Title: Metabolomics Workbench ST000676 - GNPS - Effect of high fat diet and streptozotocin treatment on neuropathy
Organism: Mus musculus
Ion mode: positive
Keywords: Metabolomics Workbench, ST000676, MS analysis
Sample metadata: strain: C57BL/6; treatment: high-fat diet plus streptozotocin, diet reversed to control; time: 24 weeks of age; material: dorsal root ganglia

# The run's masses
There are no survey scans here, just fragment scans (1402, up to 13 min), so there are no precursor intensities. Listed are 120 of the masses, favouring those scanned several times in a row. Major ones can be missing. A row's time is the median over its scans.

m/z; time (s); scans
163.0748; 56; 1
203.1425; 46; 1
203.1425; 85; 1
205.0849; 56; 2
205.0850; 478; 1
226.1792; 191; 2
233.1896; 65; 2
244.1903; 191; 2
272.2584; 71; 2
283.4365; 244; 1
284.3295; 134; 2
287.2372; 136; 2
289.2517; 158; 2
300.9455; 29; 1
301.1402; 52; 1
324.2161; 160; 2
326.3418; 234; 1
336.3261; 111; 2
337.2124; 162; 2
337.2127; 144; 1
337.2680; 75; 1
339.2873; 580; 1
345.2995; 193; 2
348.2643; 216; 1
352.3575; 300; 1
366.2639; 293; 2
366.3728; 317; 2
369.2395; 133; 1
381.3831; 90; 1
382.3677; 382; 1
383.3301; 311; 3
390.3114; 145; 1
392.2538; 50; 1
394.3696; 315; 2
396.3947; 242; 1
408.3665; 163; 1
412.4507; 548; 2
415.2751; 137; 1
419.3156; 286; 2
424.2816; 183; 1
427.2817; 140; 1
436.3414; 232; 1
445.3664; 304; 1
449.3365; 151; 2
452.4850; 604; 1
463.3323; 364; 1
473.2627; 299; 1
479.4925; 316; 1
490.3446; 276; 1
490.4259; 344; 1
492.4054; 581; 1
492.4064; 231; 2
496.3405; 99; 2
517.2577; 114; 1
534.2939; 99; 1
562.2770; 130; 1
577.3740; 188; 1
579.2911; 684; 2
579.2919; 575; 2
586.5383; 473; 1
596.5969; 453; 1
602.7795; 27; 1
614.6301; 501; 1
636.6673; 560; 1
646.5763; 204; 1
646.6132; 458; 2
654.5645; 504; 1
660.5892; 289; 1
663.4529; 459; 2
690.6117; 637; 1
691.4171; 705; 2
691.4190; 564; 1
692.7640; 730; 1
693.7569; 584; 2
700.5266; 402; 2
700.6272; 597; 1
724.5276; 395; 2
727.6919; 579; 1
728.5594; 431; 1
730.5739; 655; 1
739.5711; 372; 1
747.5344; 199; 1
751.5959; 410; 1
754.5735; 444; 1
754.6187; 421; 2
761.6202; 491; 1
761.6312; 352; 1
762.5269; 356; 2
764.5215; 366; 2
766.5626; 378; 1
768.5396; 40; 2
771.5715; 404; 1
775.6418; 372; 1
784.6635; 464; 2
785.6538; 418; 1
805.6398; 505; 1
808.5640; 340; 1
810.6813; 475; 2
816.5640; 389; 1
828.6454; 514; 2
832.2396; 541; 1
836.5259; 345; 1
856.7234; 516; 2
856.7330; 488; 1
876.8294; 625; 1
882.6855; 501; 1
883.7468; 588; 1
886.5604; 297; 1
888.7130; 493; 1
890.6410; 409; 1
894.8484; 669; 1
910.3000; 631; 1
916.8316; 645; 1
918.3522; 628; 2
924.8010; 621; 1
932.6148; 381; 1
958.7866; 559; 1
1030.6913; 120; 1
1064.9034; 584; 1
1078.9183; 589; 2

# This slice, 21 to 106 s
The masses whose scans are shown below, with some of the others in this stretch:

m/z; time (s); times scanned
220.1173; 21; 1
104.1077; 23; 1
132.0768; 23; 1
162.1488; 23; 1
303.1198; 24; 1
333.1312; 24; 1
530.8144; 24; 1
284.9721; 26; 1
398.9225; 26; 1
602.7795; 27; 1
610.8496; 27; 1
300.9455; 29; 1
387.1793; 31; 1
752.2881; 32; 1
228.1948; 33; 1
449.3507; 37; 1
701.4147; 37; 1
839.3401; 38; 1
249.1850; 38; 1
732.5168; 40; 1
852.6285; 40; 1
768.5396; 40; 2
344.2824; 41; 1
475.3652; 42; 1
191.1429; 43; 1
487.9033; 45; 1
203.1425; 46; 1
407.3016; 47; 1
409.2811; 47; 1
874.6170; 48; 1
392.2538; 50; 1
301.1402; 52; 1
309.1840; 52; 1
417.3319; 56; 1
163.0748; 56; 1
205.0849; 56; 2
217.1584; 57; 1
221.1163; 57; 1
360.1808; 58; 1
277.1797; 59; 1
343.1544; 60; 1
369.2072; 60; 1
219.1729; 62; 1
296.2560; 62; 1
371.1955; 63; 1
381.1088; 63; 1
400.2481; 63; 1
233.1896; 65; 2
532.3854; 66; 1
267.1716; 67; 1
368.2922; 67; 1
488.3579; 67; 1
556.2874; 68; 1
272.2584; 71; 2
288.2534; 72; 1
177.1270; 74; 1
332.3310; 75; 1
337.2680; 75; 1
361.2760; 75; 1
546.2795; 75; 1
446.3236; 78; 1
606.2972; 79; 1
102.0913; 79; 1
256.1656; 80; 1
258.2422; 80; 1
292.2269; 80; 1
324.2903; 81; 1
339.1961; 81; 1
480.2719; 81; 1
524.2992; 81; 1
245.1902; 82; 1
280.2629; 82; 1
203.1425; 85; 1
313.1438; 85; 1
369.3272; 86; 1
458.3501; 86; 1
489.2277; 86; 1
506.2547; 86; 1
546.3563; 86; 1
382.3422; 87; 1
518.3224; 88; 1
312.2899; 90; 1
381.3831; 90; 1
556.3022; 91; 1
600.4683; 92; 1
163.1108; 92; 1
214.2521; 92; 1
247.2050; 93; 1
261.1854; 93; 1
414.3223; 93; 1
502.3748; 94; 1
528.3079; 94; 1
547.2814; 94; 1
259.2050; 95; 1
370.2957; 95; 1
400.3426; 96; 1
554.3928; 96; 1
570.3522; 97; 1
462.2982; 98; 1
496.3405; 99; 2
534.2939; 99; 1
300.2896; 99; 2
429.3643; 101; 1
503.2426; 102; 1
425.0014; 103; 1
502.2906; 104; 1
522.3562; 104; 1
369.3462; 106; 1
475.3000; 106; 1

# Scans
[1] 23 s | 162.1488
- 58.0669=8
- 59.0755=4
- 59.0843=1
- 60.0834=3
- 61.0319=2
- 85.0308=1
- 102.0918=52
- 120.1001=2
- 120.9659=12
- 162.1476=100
The ion is C8H20NO2+.
Assigned peaks: m/z 102.0918 C5H12NO+; m/z 162.1476 precursor
Possible structures for C8H20NO2 [M]+ (probability): CCCOC(O)C[N+](C)(C)C (in silico), p=0.14; CC(C)OC(O)C[N+](C)(C)C (in silico), p=0.07; 2,4-dihydroxypentyl(trimethyl)azanium, CC(O)CC(O)C[N+](C)(C)C, p=0.04; none of these, p=0.75

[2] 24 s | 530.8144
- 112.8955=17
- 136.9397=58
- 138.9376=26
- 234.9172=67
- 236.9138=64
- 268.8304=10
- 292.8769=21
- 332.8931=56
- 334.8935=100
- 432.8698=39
Likely inorganic or metal-containing ion.

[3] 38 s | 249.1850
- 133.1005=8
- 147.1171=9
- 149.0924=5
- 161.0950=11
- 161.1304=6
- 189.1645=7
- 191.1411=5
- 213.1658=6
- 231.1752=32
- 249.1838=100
The ion is C16H25O2+.
Assigned peaks: m/z 133.1005 C10H13+; m/z 147.1171 C11H15+; m/z 161.0950 C11H13O+; m/z 189.1645 C14H21+; m/z 231.1752 C16H23O+; m/z 249.1838 precursor

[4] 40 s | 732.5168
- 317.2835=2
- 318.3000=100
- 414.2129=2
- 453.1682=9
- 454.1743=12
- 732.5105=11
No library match. Formula candidates: C39H75NO9P+ 0.19.

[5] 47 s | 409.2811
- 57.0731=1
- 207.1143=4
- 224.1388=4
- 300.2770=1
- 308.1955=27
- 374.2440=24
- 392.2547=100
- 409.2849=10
Ion formula probably C21H37N4O4+.
Assigned peaks: m/z 308.1955 C16H26N3O3+; m/z 374.2440 C21H32N3O3+; m/z 392.2547 C21H34N3O4+; m/z 409.2849 precursor

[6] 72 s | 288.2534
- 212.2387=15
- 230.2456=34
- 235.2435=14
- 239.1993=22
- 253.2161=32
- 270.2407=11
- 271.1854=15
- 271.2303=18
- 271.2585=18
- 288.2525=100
The ion is C16H34NO3+.

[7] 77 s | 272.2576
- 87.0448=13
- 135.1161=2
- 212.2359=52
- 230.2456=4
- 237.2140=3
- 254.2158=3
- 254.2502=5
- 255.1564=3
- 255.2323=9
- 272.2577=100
Tentatively N-dodecyl-N-(2-hydroxyethyl)acetamide, CCCCCCCCCCCCN(CCO)C(C)=O or a related isomer (C16H33NO2, [M+H]+). This scan alone may not settle the call.
Assigned peaks: m/z 87.0448 C4H7O2+; m/z 212.2359 C14H30N+; m/z 255.2323 C16H31O2+; m/z 272.2577 precursor

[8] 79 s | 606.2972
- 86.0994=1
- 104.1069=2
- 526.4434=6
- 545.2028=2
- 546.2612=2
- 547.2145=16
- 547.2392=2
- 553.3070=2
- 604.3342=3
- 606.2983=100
Ion formula probably C30H50KNO7P+. Another ion of the same compound would help confirm this.

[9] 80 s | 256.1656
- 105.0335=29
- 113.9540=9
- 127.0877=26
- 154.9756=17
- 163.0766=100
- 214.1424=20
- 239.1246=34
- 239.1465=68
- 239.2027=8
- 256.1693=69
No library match. No confident formula.

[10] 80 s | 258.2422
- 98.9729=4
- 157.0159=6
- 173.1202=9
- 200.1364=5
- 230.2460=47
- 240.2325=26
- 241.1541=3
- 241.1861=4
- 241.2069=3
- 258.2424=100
The ion is C15H32NO2+. This scan alone may not settle the call.

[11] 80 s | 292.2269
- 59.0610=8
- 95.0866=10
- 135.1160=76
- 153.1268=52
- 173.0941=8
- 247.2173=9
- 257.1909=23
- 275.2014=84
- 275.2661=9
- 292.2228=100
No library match. Formula candidates: C18H30NO2+ 0.93. The first would be C18H29NO2 as [M+H]+. Assuming C18H30NO2+: assigned ions: 275.2014 C18H27O2+, 257.1909 C18H25O+, 153.1268 C10H17O+, 135.1160 C10H15+. Losses from the precursor: NH3 to 275.2014, H2O + NH3 to 257.1909.

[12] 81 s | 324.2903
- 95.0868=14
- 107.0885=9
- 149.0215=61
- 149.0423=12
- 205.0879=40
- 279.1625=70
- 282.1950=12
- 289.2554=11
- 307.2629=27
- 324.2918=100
Ion formula probably C20H38NO2+. This scan alone may not settle the call.

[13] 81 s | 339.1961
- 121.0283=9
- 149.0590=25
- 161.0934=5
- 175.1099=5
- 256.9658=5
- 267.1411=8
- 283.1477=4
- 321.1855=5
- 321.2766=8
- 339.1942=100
The ion is C22H27O3+. This scan alone may not settle the call.

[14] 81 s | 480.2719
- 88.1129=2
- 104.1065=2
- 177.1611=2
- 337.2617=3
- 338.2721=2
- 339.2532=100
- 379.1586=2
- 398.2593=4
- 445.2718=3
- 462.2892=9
The ion is C22H43NO8P+.
Assigned peaks: m/z 339.2532 C20H35O4+

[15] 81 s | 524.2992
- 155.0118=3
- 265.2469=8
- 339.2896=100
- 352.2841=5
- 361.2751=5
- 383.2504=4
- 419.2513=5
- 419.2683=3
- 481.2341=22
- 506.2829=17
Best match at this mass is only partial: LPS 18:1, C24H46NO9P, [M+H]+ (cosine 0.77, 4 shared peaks). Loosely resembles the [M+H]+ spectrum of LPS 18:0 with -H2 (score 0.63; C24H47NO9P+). No confident formula.

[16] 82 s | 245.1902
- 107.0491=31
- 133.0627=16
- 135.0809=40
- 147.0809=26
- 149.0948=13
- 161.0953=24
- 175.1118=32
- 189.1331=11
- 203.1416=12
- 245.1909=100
The ion is C17H25O+.
Assigned peaks: m/z 107.0491 C7H7O+; m/z 135.0809 C9H11O+; m/z 147.0809 C10H11O+; m/z 161.0953 C11H13O+; m/z 175.1118 C12H15O+; m/z 203.1416 C14H19O+; m/z 245.1909 precursor

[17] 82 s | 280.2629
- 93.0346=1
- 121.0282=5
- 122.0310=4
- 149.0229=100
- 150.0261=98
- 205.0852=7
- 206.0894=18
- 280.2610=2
Ion formula probably C18H34NO+. Another ion of the same compound would help confirm this. Much of the strong signal is not assigned to this ion.

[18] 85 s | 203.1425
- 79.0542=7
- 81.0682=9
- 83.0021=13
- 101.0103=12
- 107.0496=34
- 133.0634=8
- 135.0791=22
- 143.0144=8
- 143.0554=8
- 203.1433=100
The ion is C14H19O+. This scan alone may not settle the call.

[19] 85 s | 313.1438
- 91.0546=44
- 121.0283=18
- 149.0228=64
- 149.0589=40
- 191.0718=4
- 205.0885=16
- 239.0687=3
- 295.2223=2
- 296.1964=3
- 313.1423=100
Tentatively Benzyl butyl phthalate, CCCCOC(=O)c1ccccc1C(=O)OCc1ccccc1 or a related isomer (C19H20O4, [M+H]+). Likely class: Benzene and substituted derivatives.
Assigned peaks: m/z 91.0546 C7H7+; m/z 121.0283 C7H5O2+; m/z 149.0228 C8H5O3+; m/z 149.0589 C9H9O2+; m/z 239.0687 C15H11O3+; m/z 313.1423 precursor

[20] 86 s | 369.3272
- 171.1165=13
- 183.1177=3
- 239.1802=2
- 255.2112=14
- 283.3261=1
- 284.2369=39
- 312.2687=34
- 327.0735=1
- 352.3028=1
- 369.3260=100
Ion C25H41N2+, likely [M+H]+ of C25H40N2; structure open.
Assigned peaks: m/z 171.1165 C13H15+; m/z 183.1177 C14H15+; m/z 239.1802 C18H23+; m/z 255.2112 C19H27+; m/z 284.2369 C20H30N+; m/z 312.2687 C22H34N+; m/z 369.3260 precursor

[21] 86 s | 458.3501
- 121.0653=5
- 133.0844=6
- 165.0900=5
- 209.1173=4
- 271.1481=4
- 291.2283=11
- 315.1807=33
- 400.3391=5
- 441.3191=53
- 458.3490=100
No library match. Formula candidates: C25H48NO6+ 0.08. Small ions: 121.0653 C8H9O+.

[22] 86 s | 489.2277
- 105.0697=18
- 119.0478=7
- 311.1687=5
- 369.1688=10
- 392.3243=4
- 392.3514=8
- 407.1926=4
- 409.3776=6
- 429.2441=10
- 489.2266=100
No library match. No confident formula. Small ions: 105.0697 C8H9+.

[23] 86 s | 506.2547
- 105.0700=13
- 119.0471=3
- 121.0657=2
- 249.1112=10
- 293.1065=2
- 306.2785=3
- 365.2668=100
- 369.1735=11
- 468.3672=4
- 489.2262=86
Ion formula probably C30H36NO6+.
Assigned peaks: m/z 105.0700 C8H9+; m/z 249.1112 C14H17O4+; m/z 369.1735 C25H23NO2+•; m/z 489.2262 C30H33O6+

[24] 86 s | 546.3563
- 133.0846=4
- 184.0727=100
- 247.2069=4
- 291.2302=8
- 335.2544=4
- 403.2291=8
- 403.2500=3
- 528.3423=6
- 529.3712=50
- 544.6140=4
Ion C28H53NO7P+, likely [M+H]+ of C28H52NO7P; structure open. Likely class: Glycerophospholipids.
Assigned peaks: m/z 184.0727 C5H15NO4P+; m/z 247.2069 C17H27O+; m/z 291.2302 C19H31O2+; m/z 528.3423 C28H51NO6P+

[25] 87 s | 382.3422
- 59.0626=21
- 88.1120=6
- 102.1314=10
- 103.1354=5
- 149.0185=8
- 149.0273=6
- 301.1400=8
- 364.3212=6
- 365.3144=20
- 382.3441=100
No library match. No confident formula. Losses from the precursor: NH3 to 365.3144. Small ions: 88.1120 C5H14N+.

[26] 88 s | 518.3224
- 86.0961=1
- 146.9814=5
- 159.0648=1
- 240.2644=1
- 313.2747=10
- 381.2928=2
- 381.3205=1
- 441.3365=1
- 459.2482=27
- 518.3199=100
Likely the lipid LPC 16:0 (C24H50NO7P, [M+Na]+).
Assigned peaks: m/z 146.9814 C2H5NaO4P+; m/z 159.0648 C7H11O4+; m/z 313.2747 C19H37O3+; m/z 441.3365 C22H50O6P+; m/z 459.2482 C21H41NaO7P+; m/z 518.3199 precursor

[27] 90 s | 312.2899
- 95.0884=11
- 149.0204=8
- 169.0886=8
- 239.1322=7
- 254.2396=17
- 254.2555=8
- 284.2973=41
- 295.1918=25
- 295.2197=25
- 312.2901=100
The ion is C19H38NO2+.

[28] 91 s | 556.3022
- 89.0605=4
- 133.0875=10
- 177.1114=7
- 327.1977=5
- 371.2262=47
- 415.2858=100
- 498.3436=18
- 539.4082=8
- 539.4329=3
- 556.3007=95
Ion formula probably C28H47NO8P+.
Assigned peaks: m/z 371.2262 C26H29NO+•; m/z 415.2858 C26H39O4+; m/z 556.3007 precursor

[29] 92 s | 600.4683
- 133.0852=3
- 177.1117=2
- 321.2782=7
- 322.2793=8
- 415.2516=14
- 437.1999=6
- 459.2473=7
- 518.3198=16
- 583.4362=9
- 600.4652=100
The ion is C30H66NO10+.

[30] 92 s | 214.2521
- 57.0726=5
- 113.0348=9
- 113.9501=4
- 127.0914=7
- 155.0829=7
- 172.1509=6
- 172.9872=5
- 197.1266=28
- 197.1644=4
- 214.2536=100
Ion formula probably C14H32N+.

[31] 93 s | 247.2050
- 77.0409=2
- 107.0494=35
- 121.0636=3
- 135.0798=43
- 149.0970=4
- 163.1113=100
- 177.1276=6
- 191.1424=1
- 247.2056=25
Ion formula probably C17H27O+.
Assigned peaks: m/z 107.0494 C7H7O+; m/z 135.0798 C9H11O+; m/z 163.1113 C11H15O+; m/z 177.1276 C12H17O+; m/z 247.2056 precursor

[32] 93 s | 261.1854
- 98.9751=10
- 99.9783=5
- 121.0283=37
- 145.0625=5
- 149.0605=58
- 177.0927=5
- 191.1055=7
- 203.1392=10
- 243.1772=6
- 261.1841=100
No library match. Formula candidates: C17H25O2+ 0.91. Assuming C17H25O2+: assigned ions: 191.1055 C12H15O2+, 149.0605 C9H9O2+, 121.0283 C7H5O2+.

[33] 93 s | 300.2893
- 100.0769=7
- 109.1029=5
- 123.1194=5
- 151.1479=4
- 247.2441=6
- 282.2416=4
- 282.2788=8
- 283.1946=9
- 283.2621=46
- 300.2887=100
Ion C18H38NO2+, likely [M+H]+ of C18H37NO2; structure open.
Assigned peaks: m/z 151.1479 C11H19+; m/z 282.2788 C18H36NO+; m/z 283.2621 C18H35O2+; m/z 300.2887 precursor

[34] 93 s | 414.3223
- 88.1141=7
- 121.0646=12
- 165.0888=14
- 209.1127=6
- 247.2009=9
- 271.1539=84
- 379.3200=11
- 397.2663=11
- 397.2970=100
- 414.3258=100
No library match. Formula candidates: C23H44NO5+ 0.77. Assuming C23H44NO5+: fragments: 397.2970 C23H41O5+, 271.1539 C14H23O5+, 121.0646 C8H9O+. Losses from the precursor: NH3 to 397.2970.

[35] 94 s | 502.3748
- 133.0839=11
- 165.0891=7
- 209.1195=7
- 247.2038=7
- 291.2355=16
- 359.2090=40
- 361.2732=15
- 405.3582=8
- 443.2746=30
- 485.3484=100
The ion is C27H52NO7+. This scan alone may not settle the call.

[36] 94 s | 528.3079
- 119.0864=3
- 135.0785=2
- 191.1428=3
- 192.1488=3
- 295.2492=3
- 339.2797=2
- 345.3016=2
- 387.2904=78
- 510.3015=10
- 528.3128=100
[M+H]+ of LPE 22:5, C27H46NO7P (rule-based lipid annotation).
Assigned peaks: m/z 119.0864 C9H11+; m/z 387.2904 C25H39O3+; m/z 528.3128 precursor

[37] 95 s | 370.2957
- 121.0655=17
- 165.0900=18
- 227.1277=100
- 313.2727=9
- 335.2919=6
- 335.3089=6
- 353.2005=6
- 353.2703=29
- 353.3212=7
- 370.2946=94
The ion is C21H40NO4+.
Assigned peaks: m/z 121.0655 C8H9O+; m/z 165.0900 C10H13O2+; m/z 227.1277 C12H19O4+; m/z 313.2727 C19H37O3+; m/z 353.2703 C21H37O4+; m/z 370.2946 precursor
Possible structures for C21H36O4 [M+NH4]+ (probability): 2-[2-[2-(4-nonylphenoxy)ethoxy]ethoxy]ethanol, CCCCCCCCCc1ccc(OCCOCCOCCO)cc1, p=0.08; CCCCCCC(C)(C)c1ccc(OCCOCCOCCO)cc1, p=0.07; none of these, p=0.85

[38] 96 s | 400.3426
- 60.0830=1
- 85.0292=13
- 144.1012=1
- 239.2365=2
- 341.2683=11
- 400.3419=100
C23H46NO4, seen as [M]+: CAR 16:0.
Assigned peaks: m/z 85.0292 C4H5O2+; m/z 144.1012 C7H14NO2+; m/z 239.2365 C16H31O+; m/z 341.2683 C20H37O4+; m/z 400.3419 precursor

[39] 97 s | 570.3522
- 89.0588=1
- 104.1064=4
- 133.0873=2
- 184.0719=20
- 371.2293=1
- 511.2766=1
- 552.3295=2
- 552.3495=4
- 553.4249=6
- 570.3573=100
Lipid: LPC 22:5 (C30H52NO7P, [M+H]+).
Assigned peaks: m/z 104.1064 C5H14NO+; m/z 570.3573 precursor

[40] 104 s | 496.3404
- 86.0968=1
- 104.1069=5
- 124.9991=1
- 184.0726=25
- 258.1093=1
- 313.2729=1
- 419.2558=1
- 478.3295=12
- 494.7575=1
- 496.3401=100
LPC 16:0, C24H50NO7P, [M+H]+; lysophosphatidylcholine by its class-specific fragments.
Assigned peaks: m/z 104.1069 C5H14NO+; m/z 124.9991 C2H6O4P+; m/z 184.0726 C5H15NO4P+; m/z 313.2729 C19H37O3+; m/z 478.3295 C24H49NO6P+; m/z 496.3401 precursor

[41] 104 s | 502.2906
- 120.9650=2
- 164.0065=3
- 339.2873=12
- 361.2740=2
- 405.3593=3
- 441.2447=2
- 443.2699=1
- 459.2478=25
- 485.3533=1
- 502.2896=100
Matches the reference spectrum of LPE 18:1: C23H46NO7P, ion [M+Na]+. Double-bond position and branching are not determined. Belongs to lysophosphatidylethanolamine.
Assigned peaks: m/z 459.2478 C21H41NaO7P+; m/z 502.2896 precursor

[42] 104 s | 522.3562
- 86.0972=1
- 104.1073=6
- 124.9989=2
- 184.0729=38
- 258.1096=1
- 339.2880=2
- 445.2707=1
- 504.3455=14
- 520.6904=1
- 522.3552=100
lysophosphatidylcholine; LPC 18:1; C26H52NO7P; [M+H]+. The chain is known only by its carbons and double bonds.
Assigned peaks: m/z 104.1073 C5H14NO+; m/z 124.9989 C2H6O4P+; m/z 184.0729 C5H15NO4P+; m/z 504.3455 C26H51NO6P+; m/z 522.3552 precursor

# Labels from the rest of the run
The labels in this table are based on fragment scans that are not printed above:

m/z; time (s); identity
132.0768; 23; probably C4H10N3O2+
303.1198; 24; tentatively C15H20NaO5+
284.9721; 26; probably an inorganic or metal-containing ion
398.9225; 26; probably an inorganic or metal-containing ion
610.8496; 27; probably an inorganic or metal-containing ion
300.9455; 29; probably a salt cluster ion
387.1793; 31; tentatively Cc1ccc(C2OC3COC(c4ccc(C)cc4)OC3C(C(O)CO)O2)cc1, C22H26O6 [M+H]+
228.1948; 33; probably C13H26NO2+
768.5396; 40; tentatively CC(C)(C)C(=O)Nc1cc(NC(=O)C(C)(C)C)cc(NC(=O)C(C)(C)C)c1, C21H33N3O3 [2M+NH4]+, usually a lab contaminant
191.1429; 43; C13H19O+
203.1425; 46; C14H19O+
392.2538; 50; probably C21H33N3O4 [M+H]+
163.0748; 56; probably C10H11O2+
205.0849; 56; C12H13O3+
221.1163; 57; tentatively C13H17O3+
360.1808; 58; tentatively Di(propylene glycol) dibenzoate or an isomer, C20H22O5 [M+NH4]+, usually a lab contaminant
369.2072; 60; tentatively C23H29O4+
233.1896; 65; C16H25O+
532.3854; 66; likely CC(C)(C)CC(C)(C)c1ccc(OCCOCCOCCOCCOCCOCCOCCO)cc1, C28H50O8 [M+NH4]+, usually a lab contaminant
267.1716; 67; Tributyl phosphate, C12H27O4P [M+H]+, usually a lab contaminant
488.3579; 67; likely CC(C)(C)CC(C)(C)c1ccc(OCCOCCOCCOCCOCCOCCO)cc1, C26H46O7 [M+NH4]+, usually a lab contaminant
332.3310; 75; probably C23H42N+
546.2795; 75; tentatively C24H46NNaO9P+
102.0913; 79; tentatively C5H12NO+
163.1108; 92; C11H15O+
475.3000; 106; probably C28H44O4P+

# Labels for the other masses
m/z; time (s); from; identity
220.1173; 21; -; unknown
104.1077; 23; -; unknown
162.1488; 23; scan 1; C8H20NO2+
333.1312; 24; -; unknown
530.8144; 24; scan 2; probably an inorganic or metal-containing ion
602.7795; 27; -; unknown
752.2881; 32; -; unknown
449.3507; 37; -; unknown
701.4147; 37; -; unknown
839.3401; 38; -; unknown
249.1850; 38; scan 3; C16H25O2+
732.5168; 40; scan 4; unknown
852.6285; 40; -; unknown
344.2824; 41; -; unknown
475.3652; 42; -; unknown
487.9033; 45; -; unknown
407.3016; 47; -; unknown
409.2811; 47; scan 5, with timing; probably [M+NH4]+ of the molecule that gives 392.2538 (C21H33N3O4)
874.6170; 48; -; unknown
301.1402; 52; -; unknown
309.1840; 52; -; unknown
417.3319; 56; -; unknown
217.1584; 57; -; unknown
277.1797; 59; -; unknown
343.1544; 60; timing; probably [M+H]+ of the molecule that gives 360.1808 (tentatively Di(propylene glycol) dibenzoate or an isomer), usually a lab contaminant
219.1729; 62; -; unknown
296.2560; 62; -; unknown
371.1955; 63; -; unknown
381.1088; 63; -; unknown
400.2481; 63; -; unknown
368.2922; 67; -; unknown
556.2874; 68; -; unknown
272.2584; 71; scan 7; tentatively N-dodecyl-N-(2-hydroxyethyl)acetamide or an isomer, C16H33NO2 [M+H]+, usually a lab contaminant
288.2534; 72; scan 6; probably C16H34NO3+
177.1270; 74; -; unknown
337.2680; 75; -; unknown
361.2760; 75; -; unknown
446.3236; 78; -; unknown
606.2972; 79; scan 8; tentatively C30H50KNO7P+
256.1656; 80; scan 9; unknown
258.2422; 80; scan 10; probably C15H32NO2+
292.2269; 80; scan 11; unknown
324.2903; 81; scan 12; tentatively C20H38NO2+
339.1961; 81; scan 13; probably C22H27O3+
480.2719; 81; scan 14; C22H43NO8P+
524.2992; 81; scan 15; unknown
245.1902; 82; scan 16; C17H25O+
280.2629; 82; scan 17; tentatively C18H34NO+ (the spectrum may be mixed)
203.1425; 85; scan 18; probably C14H19O+
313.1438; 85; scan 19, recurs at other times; tentatively Benzyl butyl phthalate or an isomer, C19H20O4 [M+H]+, usually a lab contaminant (perhaps background, or a peak's tail)
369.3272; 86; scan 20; probably C25H40N2 [M+H]+
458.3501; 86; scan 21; unknown
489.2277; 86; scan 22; unknown
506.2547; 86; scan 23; tentatively C30H36NO6+
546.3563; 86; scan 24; probably C28H52NO7P [M+H]+
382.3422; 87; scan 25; unknown
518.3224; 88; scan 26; likely LPC 16:0, C24H50NO7P [M+Na]+
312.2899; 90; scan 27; probably C19H38NO2+
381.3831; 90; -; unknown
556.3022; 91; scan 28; tentatively C28H47NO8P+
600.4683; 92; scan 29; probably C30H66NO10+
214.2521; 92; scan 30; tentatively C14H32N+
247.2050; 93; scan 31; tentatively C17H27O+
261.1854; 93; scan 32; unknown
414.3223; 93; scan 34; unknown
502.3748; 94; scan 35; probably C27H52NO7+
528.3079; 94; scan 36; LPE 22:5, C27H46NO7P [M+H]+
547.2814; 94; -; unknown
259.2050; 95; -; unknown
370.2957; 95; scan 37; C21H40NO4+
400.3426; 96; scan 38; putatively CAR 16:0, C23H46NO4 [M]+
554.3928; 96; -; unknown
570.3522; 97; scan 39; LPC 22:5, C30H52NO7P [M+H]+
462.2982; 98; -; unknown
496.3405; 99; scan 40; LPC 16:0, C24H50NO7P [M+H]+
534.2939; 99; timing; probably [M+K]+ of the molecule that gives 496.3405 (LPC 16:0)
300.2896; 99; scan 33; probably C18H37NO2 [M+H]+
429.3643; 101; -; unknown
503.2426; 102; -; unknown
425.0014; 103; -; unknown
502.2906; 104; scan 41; putatively LPE 18:1, C23H46NO7P [M+Na]+
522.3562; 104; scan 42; LPC 18:1, C26H52NO7P [M+H]+
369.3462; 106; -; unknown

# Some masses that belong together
- At 50 s, 2 masses probably come from one molecule, C21H33N3O4: 392.2538 [M+H]+ and 409.2811 [M+NH4]+.
- At 58 s, 2 masses probably come from one molecule, tentatively Di(propylene glycol) dibenzoate or an isomer (C20H22O5), usually a lab contaminant: 360.1808 [M+NH4]+ and 343.1544 [M+H]+.
- At 99 s, 2 masses probably come from one molecule, LPC 16:0 (C24H50NO7P): 496.3405 [M+H]+ and 534.2939 [M+K]+.